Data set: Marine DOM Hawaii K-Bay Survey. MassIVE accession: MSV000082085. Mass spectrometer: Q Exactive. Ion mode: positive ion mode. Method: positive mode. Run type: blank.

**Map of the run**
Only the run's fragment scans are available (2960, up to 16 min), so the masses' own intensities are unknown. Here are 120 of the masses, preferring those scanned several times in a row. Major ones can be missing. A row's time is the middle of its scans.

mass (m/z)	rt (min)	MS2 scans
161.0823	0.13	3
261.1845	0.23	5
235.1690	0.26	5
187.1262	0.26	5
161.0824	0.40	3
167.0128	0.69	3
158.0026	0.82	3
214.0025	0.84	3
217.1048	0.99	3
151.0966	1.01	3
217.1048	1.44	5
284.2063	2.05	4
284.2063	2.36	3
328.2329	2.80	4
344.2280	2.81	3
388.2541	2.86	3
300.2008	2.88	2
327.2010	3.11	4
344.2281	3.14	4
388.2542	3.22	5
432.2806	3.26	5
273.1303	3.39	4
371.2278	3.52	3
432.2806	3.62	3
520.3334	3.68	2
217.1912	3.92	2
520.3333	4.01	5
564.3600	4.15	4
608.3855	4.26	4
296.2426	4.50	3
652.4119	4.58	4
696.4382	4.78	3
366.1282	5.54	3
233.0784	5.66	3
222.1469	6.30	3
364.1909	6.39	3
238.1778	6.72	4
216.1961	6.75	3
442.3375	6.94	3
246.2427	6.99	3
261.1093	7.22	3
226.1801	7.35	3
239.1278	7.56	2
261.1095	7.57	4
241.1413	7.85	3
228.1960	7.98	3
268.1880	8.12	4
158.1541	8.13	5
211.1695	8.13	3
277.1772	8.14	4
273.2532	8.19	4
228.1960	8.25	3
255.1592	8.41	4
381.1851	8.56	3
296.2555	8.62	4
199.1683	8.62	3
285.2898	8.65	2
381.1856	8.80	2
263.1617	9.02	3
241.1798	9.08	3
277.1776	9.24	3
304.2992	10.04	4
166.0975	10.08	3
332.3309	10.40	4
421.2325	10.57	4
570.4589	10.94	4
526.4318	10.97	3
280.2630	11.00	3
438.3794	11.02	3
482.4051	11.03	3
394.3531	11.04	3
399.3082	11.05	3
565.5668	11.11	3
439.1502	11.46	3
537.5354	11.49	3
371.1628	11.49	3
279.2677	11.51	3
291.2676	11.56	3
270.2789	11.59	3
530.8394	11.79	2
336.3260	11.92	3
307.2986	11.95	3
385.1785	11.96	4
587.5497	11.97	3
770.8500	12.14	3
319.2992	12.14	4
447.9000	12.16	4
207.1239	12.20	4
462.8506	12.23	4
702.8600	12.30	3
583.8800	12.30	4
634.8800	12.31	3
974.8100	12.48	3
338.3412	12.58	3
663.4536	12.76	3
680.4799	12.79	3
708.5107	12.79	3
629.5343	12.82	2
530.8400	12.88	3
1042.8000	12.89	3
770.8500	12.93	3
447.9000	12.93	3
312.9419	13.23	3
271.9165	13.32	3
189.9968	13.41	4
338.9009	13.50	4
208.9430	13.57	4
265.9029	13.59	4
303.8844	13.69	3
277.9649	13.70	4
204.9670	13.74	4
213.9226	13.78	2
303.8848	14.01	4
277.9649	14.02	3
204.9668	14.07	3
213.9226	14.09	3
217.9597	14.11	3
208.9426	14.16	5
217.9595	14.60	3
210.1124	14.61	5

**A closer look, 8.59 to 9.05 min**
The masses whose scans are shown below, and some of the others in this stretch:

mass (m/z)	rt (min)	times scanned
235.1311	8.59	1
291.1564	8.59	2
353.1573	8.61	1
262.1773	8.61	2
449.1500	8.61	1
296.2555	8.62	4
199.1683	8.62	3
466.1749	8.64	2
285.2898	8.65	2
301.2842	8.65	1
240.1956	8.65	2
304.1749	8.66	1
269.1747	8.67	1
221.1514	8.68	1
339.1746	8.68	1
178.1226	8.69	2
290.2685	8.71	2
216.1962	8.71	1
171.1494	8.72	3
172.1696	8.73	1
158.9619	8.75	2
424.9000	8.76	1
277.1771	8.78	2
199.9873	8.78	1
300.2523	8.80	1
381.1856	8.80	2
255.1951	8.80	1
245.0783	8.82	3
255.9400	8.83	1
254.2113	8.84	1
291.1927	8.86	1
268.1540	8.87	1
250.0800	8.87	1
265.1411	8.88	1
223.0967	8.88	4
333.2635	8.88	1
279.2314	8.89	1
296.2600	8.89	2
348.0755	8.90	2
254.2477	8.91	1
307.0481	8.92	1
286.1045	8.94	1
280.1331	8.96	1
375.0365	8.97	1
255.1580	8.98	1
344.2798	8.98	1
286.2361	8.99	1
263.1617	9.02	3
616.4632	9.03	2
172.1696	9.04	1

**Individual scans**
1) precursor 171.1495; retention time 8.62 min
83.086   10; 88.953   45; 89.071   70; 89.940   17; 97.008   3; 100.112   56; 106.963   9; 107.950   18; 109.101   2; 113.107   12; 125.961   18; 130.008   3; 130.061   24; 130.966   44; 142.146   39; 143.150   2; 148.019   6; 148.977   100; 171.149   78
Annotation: Ion C9H19N2O+, likely [M+H]+ of C9H18N2O; structure open.

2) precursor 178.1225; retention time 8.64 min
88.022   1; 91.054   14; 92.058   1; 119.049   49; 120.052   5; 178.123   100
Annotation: Ion formula C11H16NO+; adduct and structure open. (p = 1.00).
Peak formulas, by exact mass:
  m/z 178.123 C11H16NO+ precursor
  m/z 119.049 C8H7O+ (C3H9N lost)
  m/z 91.054 C7H7+ (C4H9NO lost)

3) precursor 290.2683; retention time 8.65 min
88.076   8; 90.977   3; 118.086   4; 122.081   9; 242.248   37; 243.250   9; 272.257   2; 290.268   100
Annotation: Ion C16H36NO3+, likely [M+H]+ of C16H35NO3; structure open. (p = 0.81). Likely class: Organonitrogen compounds.
Structure candidates for C16H35NO3 [M+H]+, most likely first:
  N,N-bis(2-hydroxyethyl)dodecan-1-amine oxide, CCCCCCCCCCCC[N+]([O-])(CCO)CCO (0.46)
  something else (0.54)
Peak formulas, by exact mass:
  m/z 290.268 C16H36NO3+ precursor
  m/z 272.257 C16H34NO2+ (H2O lost)
  m/z 242.248 C15H32NO+ (CH4O2 lost)
  m/z 122.081 C4H12NO3+
  m/z 118.086 C5H12NO2+
  m/z 88.076 C4H10NO+

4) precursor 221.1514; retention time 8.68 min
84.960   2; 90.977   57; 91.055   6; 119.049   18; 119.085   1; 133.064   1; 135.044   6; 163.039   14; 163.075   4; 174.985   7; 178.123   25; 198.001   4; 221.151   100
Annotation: Ion formula probably C12H22NaO2+. This ion alone may not settle the call.

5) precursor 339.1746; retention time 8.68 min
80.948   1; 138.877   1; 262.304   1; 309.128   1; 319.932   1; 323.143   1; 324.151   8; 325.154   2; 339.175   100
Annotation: Ion formula probably C25H23O+. (p = 0.76).
Peak formulas, by exact mass:
  m/z 339.175 C25H23O+ precursor
  m/z 324.151 C24H20O+•
  m/z 323.143 C24H19O+ (CH4 lost)
  m/z 309.128 C23H17O+ (C2H6 lost)

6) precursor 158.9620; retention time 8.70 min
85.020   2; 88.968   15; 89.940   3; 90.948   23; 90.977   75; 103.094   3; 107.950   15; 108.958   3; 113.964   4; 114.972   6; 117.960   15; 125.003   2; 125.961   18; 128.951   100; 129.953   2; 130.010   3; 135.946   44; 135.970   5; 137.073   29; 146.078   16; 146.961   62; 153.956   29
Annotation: Likely salt cluster ion. (p = 0.80)

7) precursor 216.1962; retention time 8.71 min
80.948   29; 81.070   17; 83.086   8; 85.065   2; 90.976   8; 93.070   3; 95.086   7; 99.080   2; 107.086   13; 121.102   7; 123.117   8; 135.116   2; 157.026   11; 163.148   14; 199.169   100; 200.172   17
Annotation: Ion C12H26NO2+, likely [M+NH4]+ of C12H22O2; structure open. (p = 0.91). Likely class: Organooxygen compounds.
Peak formulas, by exact mass:
  m/z 199.169 C12H23O2+ (NH3 lost)
  m/z 163.148 C12H19+ (2 H2O + NH3 lost)
  m/z 123.117 C9H15+
  m/z 121.102 C9H13+
  m/z 107.086 C8H11+
  m/z 95.086 C7H11+
  m/z 83.086 C6H11+
  m/z 81.070 C6H9+

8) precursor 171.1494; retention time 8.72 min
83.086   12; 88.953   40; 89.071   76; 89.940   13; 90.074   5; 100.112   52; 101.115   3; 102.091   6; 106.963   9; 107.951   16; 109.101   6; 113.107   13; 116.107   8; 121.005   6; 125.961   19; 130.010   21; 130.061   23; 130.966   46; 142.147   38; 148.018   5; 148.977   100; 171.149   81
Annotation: Ion C9H19N2O+, likely [M+H]+ of C9H18N2O; structure open. Much of the strong signal is not assigned to this ion.

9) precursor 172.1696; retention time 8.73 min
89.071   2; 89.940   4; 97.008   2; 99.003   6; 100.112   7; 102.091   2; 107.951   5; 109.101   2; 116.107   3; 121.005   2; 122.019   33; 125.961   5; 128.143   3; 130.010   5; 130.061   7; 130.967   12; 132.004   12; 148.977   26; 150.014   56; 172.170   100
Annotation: Ion C10H22NO+, likely [M+H]+ of C10H21NO; structure open. Much of the strong signal is not assigned to this ion.

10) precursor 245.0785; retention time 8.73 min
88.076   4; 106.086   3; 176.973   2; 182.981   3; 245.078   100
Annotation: Ion formula probably C12H14NaO4+. This scan alone may not settle the call.

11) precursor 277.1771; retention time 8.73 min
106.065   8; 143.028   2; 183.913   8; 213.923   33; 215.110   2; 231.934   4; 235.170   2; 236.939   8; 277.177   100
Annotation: Ion formula C15H26NaO3+; adduct and structure open. This ion alone may not settle the call.

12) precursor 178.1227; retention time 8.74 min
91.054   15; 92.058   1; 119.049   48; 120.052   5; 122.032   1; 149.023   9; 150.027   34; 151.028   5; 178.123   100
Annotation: Ion formula C11H16NO+; adduct and structure open. (p = 1.00).
Structure candidates for C11H16NO [M]+, most likely first:
  trimethyl(phenacyl)azanium, C[N+](C)(C)CC(=O)c1ccccc1 (0.51)
  something else (0.49)
Peak formulas, by exact mass:
  m/z 178.123 C11H16NO+ precursor
  m/z 119.049 C8H7O+ (C3H9N lost)
  m/z 91.054 C7H7+ (C4H9NO lost)

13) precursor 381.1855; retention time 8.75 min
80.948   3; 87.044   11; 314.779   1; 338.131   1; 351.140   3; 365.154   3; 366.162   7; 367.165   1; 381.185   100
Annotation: Tentative formulas, best first: C27H25O2+ 0.65. Under C27H25O2+: assigned ions: 365.154 C26H21O2+, 351.140 C25H19O2+, 87.044 C4H7O2+.

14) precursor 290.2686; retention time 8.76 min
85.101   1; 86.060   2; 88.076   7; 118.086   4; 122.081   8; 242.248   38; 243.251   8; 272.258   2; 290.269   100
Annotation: Ion formula C16H36NO3+; adduct and structure open. (p = 0.99). Likely class: Organonitrogen compounds.
Peak formulas, by exact mass:
  m/z 290.269 C16H36NO3+ precursor
  m/z 272.258 C16H34NO2+ (H2O lost)
  m/z 242.248 C15H32NO+ (CH4O2 lost)
  m/z 122.081 C4H12NO3+
  m/z 118.086 C5H12NO2+
  m/z 88.076 C4H10NO+
  m/z 86.060 C4H8NO+

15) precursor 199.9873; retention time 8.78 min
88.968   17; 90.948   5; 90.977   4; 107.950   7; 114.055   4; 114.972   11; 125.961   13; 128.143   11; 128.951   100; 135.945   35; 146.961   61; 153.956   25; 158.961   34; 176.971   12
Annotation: Likely inorganic or metal-containing ion. (p = 0.80)

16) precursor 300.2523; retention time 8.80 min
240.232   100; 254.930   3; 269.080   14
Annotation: Ion formula probably C17H34NO3+. (p = 0.73).
Peak formulas, by exact mass:
  m/z 240.232 C15H30NO+ (C2H4O2 lost)

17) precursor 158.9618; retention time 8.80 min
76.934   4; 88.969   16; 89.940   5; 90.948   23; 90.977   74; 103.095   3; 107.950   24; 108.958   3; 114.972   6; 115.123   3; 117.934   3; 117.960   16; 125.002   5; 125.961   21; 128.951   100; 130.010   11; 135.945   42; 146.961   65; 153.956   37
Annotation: Likely salt cluster ion. (p = 0.80)

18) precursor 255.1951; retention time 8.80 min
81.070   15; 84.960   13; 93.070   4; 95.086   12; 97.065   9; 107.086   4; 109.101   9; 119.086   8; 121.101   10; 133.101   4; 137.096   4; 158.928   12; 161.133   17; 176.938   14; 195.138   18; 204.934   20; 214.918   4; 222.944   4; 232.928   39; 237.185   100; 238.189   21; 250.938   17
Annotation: Ion formula C15H27O3+; adduct and structure open. (p = 0.98).
Peak formulas, by exact mass:
  m/z 237.185 C15H25O2+ (H2O lost)
  m/z 195.138 C12H19O2+ (C3H8O lost)
  m/z 161.133 C12H17+
  m/z 137.096 C9H13O+
  m/z 121.101 C9H13+
  m/z 119.086 C9H11+
  m/z 109.101 C8H13+
  m/z 107.086 C8H11+
  m/z 97.065 C6H9O+
  m/z 95.086 C7H11+
  m/z 93.070 C7H9+
  m/z 81.070 C6H9+

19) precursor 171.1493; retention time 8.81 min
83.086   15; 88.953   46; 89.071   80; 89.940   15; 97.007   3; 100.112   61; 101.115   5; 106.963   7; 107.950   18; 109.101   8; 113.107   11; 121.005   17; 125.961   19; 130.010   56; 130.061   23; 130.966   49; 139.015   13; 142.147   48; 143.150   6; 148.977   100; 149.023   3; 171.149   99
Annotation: Ion C9H19N2O+, likely [M+H]+ of C9H18N2O; structure open. Much of the strong signal is not assigned to this ion.

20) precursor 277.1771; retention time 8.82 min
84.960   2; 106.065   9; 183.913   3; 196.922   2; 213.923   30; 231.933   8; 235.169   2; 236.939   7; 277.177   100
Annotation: Ion formula C15H26NaO3+; adduct and structure open. This ion alone may not settle the call.

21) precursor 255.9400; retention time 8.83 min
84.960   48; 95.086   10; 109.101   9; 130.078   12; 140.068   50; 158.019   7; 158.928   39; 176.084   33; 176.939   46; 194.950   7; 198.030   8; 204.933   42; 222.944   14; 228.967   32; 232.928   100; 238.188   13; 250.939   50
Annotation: Likely inorganic or metal-containing ion. (p = 0.80)

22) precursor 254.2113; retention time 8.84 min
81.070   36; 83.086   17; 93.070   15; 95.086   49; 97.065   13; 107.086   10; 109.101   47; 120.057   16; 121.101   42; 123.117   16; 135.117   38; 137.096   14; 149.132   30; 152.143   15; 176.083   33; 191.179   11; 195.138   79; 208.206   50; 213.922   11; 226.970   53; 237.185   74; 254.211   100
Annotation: Ion formula C15H28NO2+; adduct and structure open. (p = 0.97).
Peak formulas, by exact mass:
  m/z 254.211 C15H28NO2+ precursor
  m/z 237.185 C15H25O2+ (NH3 lost)
  m/z 208.206 C14H26N+ (CH2O2 lost)
  m/z 195.138 C12H19O2+ (C3H9N lost)
  m/z 191.179 C14H23+ (CH5NO2 lost)
  m/z 152.143 C10H18N+
  m/z 149.132 C11H17+
  m/z 137.096 C9H13O+
  m/z 135.117 C10H15+
  m/z 123.117 C9H15+
  m/z 121.101 C9H13+
  m/z 120.057 C8H8O+•
  m/z 109.101 C8H13+
  m/z 107.086 C8H11+
  m/z 97.065 C6H9O+
  m/z 95.086 C7H11+
  m/z 93.070 C7H9+
  m/z 83.086 C6H11+
  m/z 81.070 C6H9+

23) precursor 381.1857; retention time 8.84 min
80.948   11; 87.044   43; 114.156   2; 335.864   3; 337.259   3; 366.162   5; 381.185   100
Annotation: Tentative formulas, best first: C27H25O2+ 0.37. Fragments with one fitting formula: 87.044 C4H7O2+.

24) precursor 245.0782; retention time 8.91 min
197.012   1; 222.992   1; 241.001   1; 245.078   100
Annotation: Ion formula probably C12H14NaO4+. This scan alone may not settle the call.

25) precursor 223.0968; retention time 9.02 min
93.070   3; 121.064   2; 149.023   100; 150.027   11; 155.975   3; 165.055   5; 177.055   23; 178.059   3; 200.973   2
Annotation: Best structure, with high confidence: Diethyl phthalate, CCOC(=O)c1ccccc1C(=O)OCC (C12H14O4, [M+H]+). (p = 0.92). Likely class: Benzene and substituted derivatives.
Structure candidates for C12H14O4 [M+H]+, most likely first:
  Diethyl phthalate, CCOC(=O)c1ccccc1C(=O)OCC (0.92)
  something else (0.08)
Peak formulas, by exact mass:
  m/z 177.055 C10H9O3+ (C2H6O lost)
  m/z 165.055 C9H9O3+ (C3H6O lost)
  m/z 149.023 C8H5O3+ (C4H10O lost)

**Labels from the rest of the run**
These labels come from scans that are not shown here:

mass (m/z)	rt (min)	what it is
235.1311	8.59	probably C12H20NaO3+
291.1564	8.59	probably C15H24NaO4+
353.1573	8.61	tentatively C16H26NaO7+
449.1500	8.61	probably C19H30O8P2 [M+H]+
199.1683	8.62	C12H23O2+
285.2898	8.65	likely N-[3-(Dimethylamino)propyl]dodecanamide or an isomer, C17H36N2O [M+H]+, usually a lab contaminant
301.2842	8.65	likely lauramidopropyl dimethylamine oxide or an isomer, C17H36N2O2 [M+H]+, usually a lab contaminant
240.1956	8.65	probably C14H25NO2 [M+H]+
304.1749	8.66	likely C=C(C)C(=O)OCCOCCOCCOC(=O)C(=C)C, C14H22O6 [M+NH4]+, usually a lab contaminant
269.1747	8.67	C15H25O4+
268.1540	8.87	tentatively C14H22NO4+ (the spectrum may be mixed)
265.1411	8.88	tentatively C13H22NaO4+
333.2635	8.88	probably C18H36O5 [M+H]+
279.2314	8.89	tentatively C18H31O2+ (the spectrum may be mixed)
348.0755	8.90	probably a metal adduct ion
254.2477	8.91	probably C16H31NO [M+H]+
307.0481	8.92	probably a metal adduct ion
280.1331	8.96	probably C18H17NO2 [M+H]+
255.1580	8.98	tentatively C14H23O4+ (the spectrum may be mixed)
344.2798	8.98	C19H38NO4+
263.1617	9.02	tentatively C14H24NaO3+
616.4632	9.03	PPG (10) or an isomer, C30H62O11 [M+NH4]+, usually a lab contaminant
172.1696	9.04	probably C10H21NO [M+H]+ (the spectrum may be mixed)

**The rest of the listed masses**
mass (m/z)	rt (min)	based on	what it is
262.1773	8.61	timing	probably [M+Na]+ of the molecule that gives 240.1956 (C14H25NO2)
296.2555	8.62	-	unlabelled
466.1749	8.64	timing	probably [M+NH4]+ of the molecule that gives 449.1500 (C19H30O8P2)
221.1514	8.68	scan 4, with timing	probably [M+Na]+ of the molecule that gives 216.1962 (C12H22O2)
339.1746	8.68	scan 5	tentatively C25H23O+
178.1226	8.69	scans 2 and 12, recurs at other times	C11H16NO+ (perhaps background, or a peak's tail)
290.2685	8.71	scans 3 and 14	probably C16H35NO3 [M+H]+
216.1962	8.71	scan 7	probably C12H22O2 [M+NH4]+
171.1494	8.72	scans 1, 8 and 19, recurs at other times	probably C9H18N2O [M+H]+ (perhaps background, or a peak's tail)
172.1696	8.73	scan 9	probably C10H21NO [M+H]+ (the spectrum may be mixed)
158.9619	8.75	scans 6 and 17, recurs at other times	probably a salt cluster ion (perhaps background, or a peak's tail)
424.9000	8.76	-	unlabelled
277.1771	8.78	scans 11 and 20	probably C15H26NaO3+
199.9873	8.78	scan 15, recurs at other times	probably an inorganic or metal-containing ion (perhaps background, or a peak's tail)
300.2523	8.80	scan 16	tentatively C17H34NO3+
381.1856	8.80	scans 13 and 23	unlabelled
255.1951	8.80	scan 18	C15H27O3+
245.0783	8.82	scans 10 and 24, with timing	probably [M+Na]+ of the molecule that gives 223.0967 (Diethyl phthalate), usually a lab contaminant
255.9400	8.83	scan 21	probably an inorganic or metal-containing ion
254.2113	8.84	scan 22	C15H28NO2+
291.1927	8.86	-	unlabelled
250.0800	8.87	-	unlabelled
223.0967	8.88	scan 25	Diethyl phthalate, C12H14O4 [M+H]+, usually a lab contaminant
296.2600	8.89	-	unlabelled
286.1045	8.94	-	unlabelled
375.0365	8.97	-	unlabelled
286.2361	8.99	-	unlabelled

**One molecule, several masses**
- At 8.61 min, 2 masses probably come from one molecule, C19H30O8P2: 449.1500 [M+H]+ and 466.1749 [M+NH4]+.
- At 8.65 min, 2 masses probably come from one molecule, C14H25NO2: 240.1956 [M+H]+ and 262.1773 [M+Na]+.
- At 8.71 min, 2 masses probably come from one molecule, C12H22O2: 216.1962 [M+NH4]+ and 221.1514 [M+Na]+.
- At 8.88 min, 2 masses probably come from one molecule, Diethyl phthalate (C12H14O4), usually a lab contaminant: 223.0967 [M+H]+ and 245.0783 [M+Na]+.